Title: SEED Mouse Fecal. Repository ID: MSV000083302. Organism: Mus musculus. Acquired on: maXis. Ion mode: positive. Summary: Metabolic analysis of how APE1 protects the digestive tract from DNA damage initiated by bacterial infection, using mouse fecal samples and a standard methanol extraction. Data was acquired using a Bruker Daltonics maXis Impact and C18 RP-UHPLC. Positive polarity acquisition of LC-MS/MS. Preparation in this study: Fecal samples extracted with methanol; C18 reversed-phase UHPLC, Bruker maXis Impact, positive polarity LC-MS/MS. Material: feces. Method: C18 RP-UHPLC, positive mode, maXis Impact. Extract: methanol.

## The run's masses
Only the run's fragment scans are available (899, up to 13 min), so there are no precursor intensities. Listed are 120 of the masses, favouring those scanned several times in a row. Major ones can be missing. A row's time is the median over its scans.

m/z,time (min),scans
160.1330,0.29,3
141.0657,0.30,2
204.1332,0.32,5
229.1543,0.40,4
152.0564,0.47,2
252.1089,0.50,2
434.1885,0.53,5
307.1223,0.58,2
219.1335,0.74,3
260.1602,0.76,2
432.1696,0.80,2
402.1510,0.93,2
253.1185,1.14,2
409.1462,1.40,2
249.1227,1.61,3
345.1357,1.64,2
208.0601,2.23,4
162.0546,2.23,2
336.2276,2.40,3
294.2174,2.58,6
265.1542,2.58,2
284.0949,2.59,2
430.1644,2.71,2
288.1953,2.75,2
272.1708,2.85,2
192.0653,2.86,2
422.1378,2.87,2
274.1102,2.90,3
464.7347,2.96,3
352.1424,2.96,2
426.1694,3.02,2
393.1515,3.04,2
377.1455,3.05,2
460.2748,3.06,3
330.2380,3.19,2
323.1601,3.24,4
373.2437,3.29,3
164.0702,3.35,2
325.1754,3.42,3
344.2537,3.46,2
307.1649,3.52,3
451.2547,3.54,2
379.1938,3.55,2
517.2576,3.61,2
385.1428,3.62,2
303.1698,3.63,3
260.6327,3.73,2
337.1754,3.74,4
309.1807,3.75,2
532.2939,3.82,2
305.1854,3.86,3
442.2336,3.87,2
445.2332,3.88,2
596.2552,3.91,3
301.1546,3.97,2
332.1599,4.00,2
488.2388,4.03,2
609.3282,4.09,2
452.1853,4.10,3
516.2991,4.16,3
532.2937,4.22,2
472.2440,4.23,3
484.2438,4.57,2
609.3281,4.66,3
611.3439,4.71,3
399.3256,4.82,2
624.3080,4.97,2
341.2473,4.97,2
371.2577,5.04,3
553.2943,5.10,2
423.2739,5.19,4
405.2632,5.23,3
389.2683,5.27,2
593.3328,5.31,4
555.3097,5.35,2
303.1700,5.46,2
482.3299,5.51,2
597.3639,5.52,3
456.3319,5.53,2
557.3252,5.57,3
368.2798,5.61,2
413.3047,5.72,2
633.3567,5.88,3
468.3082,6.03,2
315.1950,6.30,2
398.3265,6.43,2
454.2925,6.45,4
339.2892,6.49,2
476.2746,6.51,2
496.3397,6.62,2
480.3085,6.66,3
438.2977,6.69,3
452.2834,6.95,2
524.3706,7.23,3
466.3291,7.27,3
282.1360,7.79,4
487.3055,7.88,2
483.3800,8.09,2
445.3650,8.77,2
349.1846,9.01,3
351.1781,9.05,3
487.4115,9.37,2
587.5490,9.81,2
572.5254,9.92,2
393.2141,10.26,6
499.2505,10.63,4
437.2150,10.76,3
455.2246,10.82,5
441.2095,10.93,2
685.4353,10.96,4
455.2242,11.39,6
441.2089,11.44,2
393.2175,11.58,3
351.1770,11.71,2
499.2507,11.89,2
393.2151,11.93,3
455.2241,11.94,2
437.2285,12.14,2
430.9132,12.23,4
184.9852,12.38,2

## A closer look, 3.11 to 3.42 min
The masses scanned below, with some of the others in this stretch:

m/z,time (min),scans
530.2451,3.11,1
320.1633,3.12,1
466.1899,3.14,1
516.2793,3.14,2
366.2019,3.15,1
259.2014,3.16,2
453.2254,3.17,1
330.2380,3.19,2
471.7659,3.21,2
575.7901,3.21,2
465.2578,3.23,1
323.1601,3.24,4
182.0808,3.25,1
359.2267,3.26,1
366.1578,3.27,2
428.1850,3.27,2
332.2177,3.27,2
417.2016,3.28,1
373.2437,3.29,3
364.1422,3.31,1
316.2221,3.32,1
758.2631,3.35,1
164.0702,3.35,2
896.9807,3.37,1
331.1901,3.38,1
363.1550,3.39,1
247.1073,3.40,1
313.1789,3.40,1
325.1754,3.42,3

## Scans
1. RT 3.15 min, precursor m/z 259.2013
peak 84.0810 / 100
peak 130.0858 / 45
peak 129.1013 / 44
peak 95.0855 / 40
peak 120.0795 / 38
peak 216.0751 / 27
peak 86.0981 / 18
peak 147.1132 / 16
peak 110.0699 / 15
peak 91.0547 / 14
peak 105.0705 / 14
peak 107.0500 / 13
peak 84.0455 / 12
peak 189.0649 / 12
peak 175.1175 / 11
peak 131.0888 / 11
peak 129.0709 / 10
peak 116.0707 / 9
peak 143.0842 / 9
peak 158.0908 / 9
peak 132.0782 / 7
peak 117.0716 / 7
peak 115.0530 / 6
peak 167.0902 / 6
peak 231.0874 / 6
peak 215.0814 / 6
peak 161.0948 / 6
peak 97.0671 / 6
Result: Likely formula C13H26N2O3 ([M+H]+, ion C13H27N2O3+). Class: Carboxylic acids and derivatives.
Annotated peaks: 84.0810: C5H10N+ loss of C8H17NO3; 91.0547: C7H7+; 95.0855: C7H11+ loss of C6H16N2O3; 105.0705: C8H9+; 115.0530: C9H7+; 116.0707: C5H10NO2+ loss of C8H17NO; 120.0795: C8H10N+; 129.1013: C6H13N2O+ loss of C7H14O2; 130.0858: C6H12NO2+ loss of C7H15NO; 147.1132: C6H15N2O2+ loss of C7H12O

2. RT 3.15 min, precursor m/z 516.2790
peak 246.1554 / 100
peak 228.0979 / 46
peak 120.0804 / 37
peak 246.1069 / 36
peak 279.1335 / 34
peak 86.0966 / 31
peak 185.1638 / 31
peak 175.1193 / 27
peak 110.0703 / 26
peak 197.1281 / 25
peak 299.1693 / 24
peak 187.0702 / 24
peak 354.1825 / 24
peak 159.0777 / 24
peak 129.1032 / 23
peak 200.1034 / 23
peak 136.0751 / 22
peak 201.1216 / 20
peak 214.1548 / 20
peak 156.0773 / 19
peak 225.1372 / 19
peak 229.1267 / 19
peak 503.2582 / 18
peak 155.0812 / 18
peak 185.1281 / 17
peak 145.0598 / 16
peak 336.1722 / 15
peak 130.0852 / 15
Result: Small ions: 155.0812 C7H11N2O2+, 136.0751 C8H10NO+, 120.0804 C8H10N+, 86.0966 C5H12N+. Commonly read as 136.0751 (tyrosine immonium), 120.0804 (phenylalanine immonium), 86.0966 (leucine or isoleucine immonium), though other structures fit.

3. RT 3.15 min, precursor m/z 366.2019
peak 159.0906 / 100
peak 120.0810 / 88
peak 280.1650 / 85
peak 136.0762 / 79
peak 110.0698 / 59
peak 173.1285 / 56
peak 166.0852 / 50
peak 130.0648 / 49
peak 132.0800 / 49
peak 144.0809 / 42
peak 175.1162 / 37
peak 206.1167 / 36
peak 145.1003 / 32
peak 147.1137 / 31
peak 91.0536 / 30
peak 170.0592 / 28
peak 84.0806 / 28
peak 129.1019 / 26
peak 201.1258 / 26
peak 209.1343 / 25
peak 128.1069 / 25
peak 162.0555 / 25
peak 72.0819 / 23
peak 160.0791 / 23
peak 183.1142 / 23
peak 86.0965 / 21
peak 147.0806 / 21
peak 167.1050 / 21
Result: Best ion formula, uncertain: C18H28N3O5+.
Possible structures for C18H27N3O5 [M+H]+ (probability): Thr-Val-Phe, CC(C)C(NC(=O)C(N)C(C)O)C(=O)NC(Cc1ccccc1)C(=O)O: 10%; Ser-Leu-Phe, CC(C)CC(NC(=O)C(N)CO)C(=O)NC(Cc1ccccc1)C(=O)O: 8%; Ser-Ile-Phe, CCC(C)C(NC(=O)C(N)CO)C(=O)NC(Cc1ccccc1)C(=O)O: 7%; Leu-Ser-Phe, CC(C)CC(N)C(=O)NC(CO)C(=O)NC(Cc1ccccc1)C(=O)O: 4%; Val-Thr-Phe, CC(C)C(N)C(=O)NC(C(=O)NC(Cc1ccccc1)C(=O)O)C(C)O: 4%; other: 67%
Annotated peaks: 84.0806: C5H10N+; 86.0965: C5H12N+; 91.0536: C7H7+; 120.0810: C8H10N+; 128.1069: C7H14NO+; 129.1019: C6H13N2O+; 130.0648: C9H8N+; 132.0800: C9H10N+; 136.0762: C8H10NO+; 144.0809: C10H10N+; 145.1003: C11H13+; 147.0806: C10H11O+; 159.0906: C10H11N2+; 162.0555: C9H8NO2+; 166.0852: C9H12NO2+; 167.1050: C8H13N3O+•; 170.0592: C11H8NO+; 173.1285: C8H17N2O2+ loss of C10H11NO3; 201.1258: C12H15N3+•; 206.1167: C12H16NO2+ loss of C6H12N2O3; 280.1650: C14H22N3O3+ loss of C4H6O2

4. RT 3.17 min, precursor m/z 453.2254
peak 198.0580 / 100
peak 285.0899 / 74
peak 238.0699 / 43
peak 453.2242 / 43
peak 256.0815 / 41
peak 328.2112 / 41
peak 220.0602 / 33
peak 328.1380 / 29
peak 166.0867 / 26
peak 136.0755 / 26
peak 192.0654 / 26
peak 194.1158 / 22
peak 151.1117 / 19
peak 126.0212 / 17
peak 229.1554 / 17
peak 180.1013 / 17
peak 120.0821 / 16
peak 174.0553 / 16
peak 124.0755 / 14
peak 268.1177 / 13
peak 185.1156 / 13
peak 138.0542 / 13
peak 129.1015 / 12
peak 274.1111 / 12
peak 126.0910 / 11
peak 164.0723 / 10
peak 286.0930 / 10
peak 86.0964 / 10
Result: Small ions: 151.1117 C10H15O+, 138.0542 C7H8NO2+, 136.0755 C8H10NO+, 126.0910 C7H12NO+, 124.0755 C7H10NO+, 86.0964 C5H12N+. Commonly read as 136.0755 (tyrosine immonium), though other structures fit.

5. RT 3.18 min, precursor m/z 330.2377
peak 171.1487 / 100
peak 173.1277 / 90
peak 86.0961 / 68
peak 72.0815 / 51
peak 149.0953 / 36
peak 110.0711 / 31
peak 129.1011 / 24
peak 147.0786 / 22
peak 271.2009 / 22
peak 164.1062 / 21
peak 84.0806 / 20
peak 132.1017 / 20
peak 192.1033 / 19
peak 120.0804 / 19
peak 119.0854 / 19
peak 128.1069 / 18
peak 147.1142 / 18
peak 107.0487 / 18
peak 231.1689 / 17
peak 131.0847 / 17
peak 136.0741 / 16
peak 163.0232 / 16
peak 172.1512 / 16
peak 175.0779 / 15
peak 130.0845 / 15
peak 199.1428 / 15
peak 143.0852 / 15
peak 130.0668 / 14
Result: Likely formula C16H31N3O4 ([M+H]+, ion C16H32N3O4+). A better scan would help confirm this.
Annotated peaks: 72.0815: C4H10N+; 84.0806: C5H10N+; 86.0961: C5H12N+; 107.0487: C7H7O+; 110.0711: C5H8N3+; 119.0854: C9H11+; 120.0804: C8H10N+; 128.1069: C7H14NO+; 129.1011: C6H13N2O+; 131.0847: C10H11+; 132.1017: C6H14NO2+ loss of C10H18N2O2; 143.0852: C11H11+; 147.0786: C8H9N3+•; 149.0953: C10H13O+; 164.1062: C10H14NO+; 171.1487: C9H19N2O+ loss of C7H13NO3; 173.1277: C8H17N2O2+ loss of C8H15NO2; 199.1428: C10H19N2O2+ loss of C6H13NO2; 231.1689: C11H23N2O3+ loss of C5H9NO; 271.2009: C14H27N2O3+ loss of C2H5NO

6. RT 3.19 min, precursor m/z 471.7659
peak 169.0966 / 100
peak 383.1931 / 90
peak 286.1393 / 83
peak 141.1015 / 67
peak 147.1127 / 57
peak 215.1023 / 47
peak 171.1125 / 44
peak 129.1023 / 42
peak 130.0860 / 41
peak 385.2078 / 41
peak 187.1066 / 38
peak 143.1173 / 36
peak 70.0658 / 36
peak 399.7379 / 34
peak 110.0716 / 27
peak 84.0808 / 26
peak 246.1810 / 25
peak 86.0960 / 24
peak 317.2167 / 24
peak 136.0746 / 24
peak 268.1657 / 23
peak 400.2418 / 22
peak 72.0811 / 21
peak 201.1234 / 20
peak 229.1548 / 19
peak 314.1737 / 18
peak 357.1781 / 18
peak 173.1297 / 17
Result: Small ions: 171.1125 C8H15N2O2+, 169.0966 C8H13N2O2+, 147.1127 C6H15N2O2+, 143.1173 C7H15N2O+, 141.1015 C7H13N2O+, 130.0860 C6H12NO2+, 129.1023 C6H13N2O+, 86.0960 C5H12N+, 84.0808 C5H10N+, 72.0811 C4H10N+. Commonly read as 84.0808 (lysine or pipecolate immonium), though other structures fit.

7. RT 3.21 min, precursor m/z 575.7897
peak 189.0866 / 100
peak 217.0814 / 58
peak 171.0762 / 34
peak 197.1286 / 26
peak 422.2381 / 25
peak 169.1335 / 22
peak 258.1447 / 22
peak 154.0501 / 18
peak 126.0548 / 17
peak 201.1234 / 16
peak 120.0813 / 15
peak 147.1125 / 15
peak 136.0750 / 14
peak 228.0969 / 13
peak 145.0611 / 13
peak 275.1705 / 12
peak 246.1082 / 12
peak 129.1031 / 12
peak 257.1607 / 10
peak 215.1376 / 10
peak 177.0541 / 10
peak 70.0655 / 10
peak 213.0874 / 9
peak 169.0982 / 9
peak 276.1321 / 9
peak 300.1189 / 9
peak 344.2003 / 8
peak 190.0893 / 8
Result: Small ions: 171.0762 C7H11N2O3+, 169.1335 C9H17N2O+, 154.0501 C7H8NO3+, 147.1125 C6H15N2O2+, 136.0750 C8H10NO+, 126.0548 C6H8NO2+, 70.0655 C4H8N+.

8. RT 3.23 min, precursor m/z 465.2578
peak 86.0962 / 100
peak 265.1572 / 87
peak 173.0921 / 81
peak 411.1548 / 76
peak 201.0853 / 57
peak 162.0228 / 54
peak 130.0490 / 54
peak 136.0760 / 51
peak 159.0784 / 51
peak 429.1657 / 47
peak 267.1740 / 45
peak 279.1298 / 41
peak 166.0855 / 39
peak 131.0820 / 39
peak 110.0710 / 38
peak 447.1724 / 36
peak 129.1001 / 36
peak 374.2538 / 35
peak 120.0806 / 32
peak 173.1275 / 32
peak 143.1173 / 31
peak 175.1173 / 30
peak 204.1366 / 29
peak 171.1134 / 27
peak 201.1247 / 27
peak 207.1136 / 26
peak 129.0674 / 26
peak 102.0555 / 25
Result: Small ions: 173.0921 C7H13N2O3+, 143.1173 C7H15N2O+, 130.0490 C5H8NO3+, 120.0806 C8H10N+, 110.0710 C5H8N3+, 86.0962 C5H12N+. Commonly read as 120.0806 (phenylalanine immonium), 110.0710 (histidine immonium), 86.0962 (leucine or isoleucine immonium), though other structures fit.

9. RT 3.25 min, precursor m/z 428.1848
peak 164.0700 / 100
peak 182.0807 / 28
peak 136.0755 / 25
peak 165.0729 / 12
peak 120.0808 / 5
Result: Tentative formulas, best first: C19H30N3O6S+ 0.23. Small ions: 136.0755 C8H10NO+, 120.0808 C8H10N+. Commonly read as 136.0755 (tyrosine immonium), though other structures fit.

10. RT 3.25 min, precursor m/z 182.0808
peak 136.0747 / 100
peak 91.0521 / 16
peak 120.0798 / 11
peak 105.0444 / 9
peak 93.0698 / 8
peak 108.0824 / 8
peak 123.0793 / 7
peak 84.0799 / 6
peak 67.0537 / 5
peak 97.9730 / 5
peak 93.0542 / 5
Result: Likely formula C9H11NO3 ([M+H]+, ion C9H12NO3+).
Possible structures for C9H11NO3 [M+H]+ (probability): 3-Hydroxyphenylalanine, NC(Cc1cccc(O)c1)C(=O)O: 15%; other: 85%
Annotated peaks: 67.0537: C5H7+ loss of C4H5NO3; 84.0799: C5H10N+ loss of C4H2O3; 93.0542: C3H9O3+ loss of C6H3N; 93.0698: C7H9+ loss of C2H3NO3; 120.0798: C8H10N+ loss of CH2O3; 123.0793: C8H11O+ loss of CHNO2; 136.0747: C8H10NO+ loss of CH2O2

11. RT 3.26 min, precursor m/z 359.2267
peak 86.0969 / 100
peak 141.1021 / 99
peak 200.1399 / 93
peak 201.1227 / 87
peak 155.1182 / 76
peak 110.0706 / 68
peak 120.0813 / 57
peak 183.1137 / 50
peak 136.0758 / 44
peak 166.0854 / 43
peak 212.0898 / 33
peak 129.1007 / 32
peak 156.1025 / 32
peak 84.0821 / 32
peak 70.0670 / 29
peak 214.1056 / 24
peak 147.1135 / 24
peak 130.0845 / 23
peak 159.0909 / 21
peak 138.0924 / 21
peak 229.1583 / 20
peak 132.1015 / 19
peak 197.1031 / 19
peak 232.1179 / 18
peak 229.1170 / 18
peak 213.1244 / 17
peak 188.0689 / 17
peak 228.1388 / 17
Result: Tentatively Asn-Ile-Leu, CCC(C)C(NC(=O)C(N)CC(N)=O)C(=O)NC(CC(C)C)C(=O)O or a related isomer (C16H30N4O5, [M+H]+). Class: Polypeptides.
Annotated peaks: 86.0969: C5H12N+; 110.0706: C5H8N3+; 120.0813: C8H10N+; 132.1015: C6H14NO2+; 136.0758: C8H10NO+; 141.1021: C7H13N2O+; 155.1182: C8H15N2O+; 156.1025: C8H14NO2+; 159.0909: C10H11N2+; 166.0854: C9H12NO2+ loss of C7H19N3O3; 188.0689: C9H8N4O+•; 197.1031: C8H13N4O2+ loss of C8H18O3; 201.1227: C9H17N2O3+ loss of C7H14N2O2; 212.0898: C8H12N4O3+•; 214.1056: C8H14N4O3+•; 229.1170: C10H17N2O4+ loss of C6H14N2O; 232.1179: C10H18NO5+ loss of C6H13N3

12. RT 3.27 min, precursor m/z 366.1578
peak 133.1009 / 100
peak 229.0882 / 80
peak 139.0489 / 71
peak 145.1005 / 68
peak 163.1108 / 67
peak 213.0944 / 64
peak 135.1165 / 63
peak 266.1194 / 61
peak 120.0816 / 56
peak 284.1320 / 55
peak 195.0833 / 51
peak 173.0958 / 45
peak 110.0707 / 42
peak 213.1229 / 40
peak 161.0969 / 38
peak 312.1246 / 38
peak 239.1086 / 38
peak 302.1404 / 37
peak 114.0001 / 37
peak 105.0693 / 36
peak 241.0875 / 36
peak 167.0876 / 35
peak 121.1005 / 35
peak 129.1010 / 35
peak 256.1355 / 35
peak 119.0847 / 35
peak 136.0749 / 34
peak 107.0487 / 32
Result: Neutral losses: 3 H2O to 312.1246, CH2O2 + H2O to 302.1404. Small ions: 145.1005 C11H13+, 135.1165 C10H15+, 133.1009 C10H13+, 121.1005 C9H13+, 119.0847 C9H11+, 110.0707 C5H8N3+, 107.0487 C7H7O+, 105.0693 C8H9+. Commonly read as 110.0707 (histidine immonium), though other structures fit.

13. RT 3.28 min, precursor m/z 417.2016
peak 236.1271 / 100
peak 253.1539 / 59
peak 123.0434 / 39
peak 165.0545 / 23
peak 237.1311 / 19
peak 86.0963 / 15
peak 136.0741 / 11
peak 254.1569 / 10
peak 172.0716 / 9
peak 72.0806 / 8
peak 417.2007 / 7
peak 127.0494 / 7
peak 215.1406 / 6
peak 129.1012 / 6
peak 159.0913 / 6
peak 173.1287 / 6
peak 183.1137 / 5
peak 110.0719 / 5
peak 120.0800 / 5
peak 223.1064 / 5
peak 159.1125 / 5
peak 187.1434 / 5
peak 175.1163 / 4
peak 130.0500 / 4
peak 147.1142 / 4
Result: Likely formula C22H28N2O6 ([M+H]+, ion C22H29N2O6+).
Possible structures for C22H28N2O6 [M+H]+ (probability): O=C(CCc1ccc(O)c(O)c1)NCCCCNC(=O)CCc1ccc(O)c(O)c1 (in silico): 21%; O=C(CCc1ccc(O)cc1O)NCCCCNC(=O)CCc1ccc(O)cc1O: 4%; other: 75%
Annotated peaks: 72.0806: C4H10N+; 86.0963: C5H12N+; 120.0800: C8H10N+; 123.0434: C7H7O2+; 127.0494: C5H7N2O2+; 129.1012: C6H13N2O+; 130.0500: C5H8NO3+; 159.0913: C10H11N2+; 159.1125: C7H15N2O2+; 165.0545: C9H9O3+; 173.1287: C8H17N2O2+; 187.1434: C9H19N2O2+; 223.1064: C11H15N2O3+ loss of C11H14O3; 236.1271: C13H18NO3+ loss of C9H11NO3; 253.1539: C13H21N2O3+ loss of C9H8O3; 417.2007: C22H29N2O6+ precursor

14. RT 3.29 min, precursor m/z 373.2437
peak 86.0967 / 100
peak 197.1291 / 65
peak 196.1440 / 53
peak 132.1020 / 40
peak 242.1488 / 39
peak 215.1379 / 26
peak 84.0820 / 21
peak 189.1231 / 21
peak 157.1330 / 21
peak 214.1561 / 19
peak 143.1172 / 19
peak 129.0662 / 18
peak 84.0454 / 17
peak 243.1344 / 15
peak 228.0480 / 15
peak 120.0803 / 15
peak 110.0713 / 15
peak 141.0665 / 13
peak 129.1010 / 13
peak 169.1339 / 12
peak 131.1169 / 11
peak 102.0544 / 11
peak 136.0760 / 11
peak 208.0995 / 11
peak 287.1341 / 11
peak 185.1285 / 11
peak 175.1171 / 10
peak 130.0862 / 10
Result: Tentatively Gln-Leu-Ile, CCC(C)C(NC(=O)C(CC(C)C)NC(=O)C(N)CCC(N)=O)C(=O)O or a related isomer (C17H32N4O5, [M+H]+).
Annotated peaks: 86.0967: C5H12N+; 102.0544: C4H8NO2+; 110.0713: C5H8N3+; 120.0803: C8H10N+; 129.0662: C5H9N2O2+; 129.1010: C6H13N2O+; 130.0862: C6H12NO2+; 131.1169: C6H15N2O+; 132.1020: C6H14NO2+; 136.0760: C8H10NO+; 141.0665: C6H9N2O2+; 143.1172: C7H15N2O+; 157.1330: C8H17N2O+; 169.1339: C9H17N2O+; 185.1285: C9H17N2O2+ loss of C8H16N2O3; 189.1231: C8H17N2O3+ loss of C9H16N2O2; 196.1440: C10H18N3O+ loss of C7H15NO4; 215.1379: C10H19N2O3+ loss of C7H14N2O2; 242.1488: C11H20N3O3+ loss of C6H13NO2; 287.1341: C11H19N4O5+ loss of C6H14

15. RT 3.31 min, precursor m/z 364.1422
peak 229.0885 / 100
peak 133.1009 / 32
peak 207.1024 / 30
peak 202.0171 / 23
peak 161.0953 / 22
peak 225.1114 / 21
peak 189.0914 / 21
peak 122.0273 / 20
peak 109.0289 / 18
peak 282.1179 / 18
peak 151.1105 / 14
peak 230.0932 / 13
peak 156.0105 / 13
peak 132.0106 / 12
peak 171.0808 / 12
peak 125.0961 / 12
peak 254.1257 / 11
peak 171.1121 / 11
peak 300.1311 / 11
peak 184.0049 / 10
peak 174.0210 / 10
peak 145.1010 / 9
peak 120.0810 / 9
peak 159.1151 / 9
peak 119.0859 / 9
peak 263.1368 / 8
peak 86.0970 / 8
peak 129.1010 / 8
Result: Likely formula C15H25NO7S ([M+H]+, ion C15H26NO7S+).
Possible structures for C15H25NO7S [M+H]+ (probability): NC(CSC(CC(=O)CCCCCCCC(=O)O)C(=O)O)C(=O)O (in silico): 12%; NC(CSC(CC(=O)O)C(=O)CCCCCCCC(=O)O)C(=O)O (in silico): 3%; other: 85%
Annotated peaks: 86.0970: C5H12N+; 109.0289: C6H5O2+; 119.0859: C9H11+; 120.0810: C8H10N+; 122.0273: C3H8NO2S+; 125.0961: C8H13O+; 132.0106: C4H6NO2S+; 133.1009: C10H13+; 145.1010: C11H13+; 151.1105: C10H15O+; 156.0105: C6H6NO2S+; 161.0953: C11H13O+; 171.0808: C12H11O+; 174.0210: C6H8NO3S+ loss of C9H18O4; 184.0049: C7H6NO3S+; 189.0914: C12H13O2+; 202.0171: C7H8NO4S+ loss of C8H18O3; 225.1114: C12H17O4+ loss of C3H9NO3S; 229.0885: C11H17O3S+ loss of C4H9NO4

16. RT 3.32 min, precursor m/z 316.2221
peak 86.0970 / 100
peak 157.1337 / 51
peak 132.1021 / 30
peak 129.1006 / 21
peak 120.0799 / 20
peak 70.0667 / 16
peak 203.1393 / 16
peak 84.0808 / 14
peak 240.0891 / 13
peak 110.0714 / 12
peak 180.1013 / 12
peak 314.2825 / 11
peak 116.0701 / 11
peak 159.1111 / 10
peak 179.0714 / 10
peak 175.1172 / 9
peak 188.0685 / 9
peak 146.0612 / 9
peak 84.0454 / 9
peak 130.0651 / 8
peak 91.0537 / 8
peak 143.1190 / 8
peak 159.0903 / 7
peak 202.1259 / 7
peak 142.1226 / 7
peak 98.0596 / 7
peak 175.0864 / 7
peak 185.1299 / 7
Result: Best ion formula, uncertain: C15H30N3O4+. A better scan would help confirm this.
Annotated peaks: 84.0808: C5H10N+; 86.0970: C5H12N+; 91.0537: C7H7+; 98.0596: C5H8NO+; 110.0714: C5H8N3+; 116.0701: C5H10NO2+; 120.0799: C8H10N+; 130.0651: C9H8N+; 132.1021: C6H14NO2+ loss of C9H16N2O2; 142.1226: C8H16NO+ loss of C7H14N2O3; 157.1337: C8H17N2O+ loss of C7H13NO3; 159.0903: C10H11N2+; 203.1393: C9H19N2O3+ loss of C6H11NO

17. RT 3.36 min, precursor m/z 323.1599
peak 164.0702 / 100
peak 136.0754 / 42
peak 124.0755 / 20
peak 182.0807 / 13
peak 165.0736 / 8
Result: Best ion formula, uncertain: C16H23N2O5+.
Annotated peaks: 124.0755: C7H10NO+ loss of C9H13NO4; 136.0754: C8H10NO+ loss of C8H13NO4; 164.0702: C9H10NO2+ loss of C7H13NO3; 182.0807: C9H12NO3+ loss of C7H11NO2

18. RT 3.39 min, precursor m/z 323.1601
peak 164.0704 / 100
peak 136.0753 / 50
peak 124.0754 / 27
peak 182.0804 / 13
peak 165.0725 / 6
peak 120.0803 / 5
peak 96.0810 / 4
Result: Ion formula C16H23N2O5+; adduct and structure open.
Annotated peaks: 96.0810: C6H10N+; 120.0803: C8H10N+; 124.0754: C7H10NO+ loss of C9H13NO4; 136.0753: C8H10NO+ loss of C8H13NO4; 164.0704: C9H10NO2+ loss of C7H13NO3; 182.0804: C9H12NO3+ loss of C7H11NO2

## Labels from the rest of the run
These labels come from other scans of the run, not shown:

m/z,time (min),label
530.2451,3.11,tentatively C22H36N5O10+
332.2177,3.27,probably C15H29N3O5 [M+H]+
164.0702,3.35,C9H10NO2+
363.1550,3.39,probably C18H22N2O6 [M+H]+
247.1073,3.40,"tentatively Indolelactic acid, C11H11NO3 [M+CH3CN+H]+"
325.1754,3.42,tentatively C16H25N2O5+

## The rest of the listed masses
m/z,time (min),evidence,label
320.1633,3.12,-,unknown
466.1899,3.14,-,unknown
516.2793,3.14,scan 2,unknown
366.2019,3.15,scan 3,tentatively C18H28N3O5+
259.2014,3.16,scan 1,probably C13H26N2O3 [M+H]+
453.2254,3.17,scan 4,unknown
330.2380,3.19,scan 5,probably C16H31N3O4 [M+H]+
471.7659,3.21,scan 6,unknown
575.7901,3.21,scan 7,unknown
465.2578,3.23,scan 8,unknown
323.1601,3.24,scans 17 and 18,tentatively C16H23N2O5+
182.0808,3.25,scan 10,probably C9H11NO3 [M+H]+
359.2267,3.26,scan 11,"tentatively Asn-Ile-Leu or an isomer, C16H30N4O5 [M+H]+"
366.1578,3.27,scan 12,unknown
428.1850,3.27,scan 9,unknown
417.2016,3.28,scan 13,probably C22H28N2O6 [M+H]+
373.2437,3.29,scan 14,"tentatively Gln-Leu-Ile or an isomer, C17H32N4O5 [M+H]+"
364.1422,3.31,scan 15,probably C15H25NO7S [M+H]+
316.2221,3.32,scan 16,tentatively C15H30N3O4+
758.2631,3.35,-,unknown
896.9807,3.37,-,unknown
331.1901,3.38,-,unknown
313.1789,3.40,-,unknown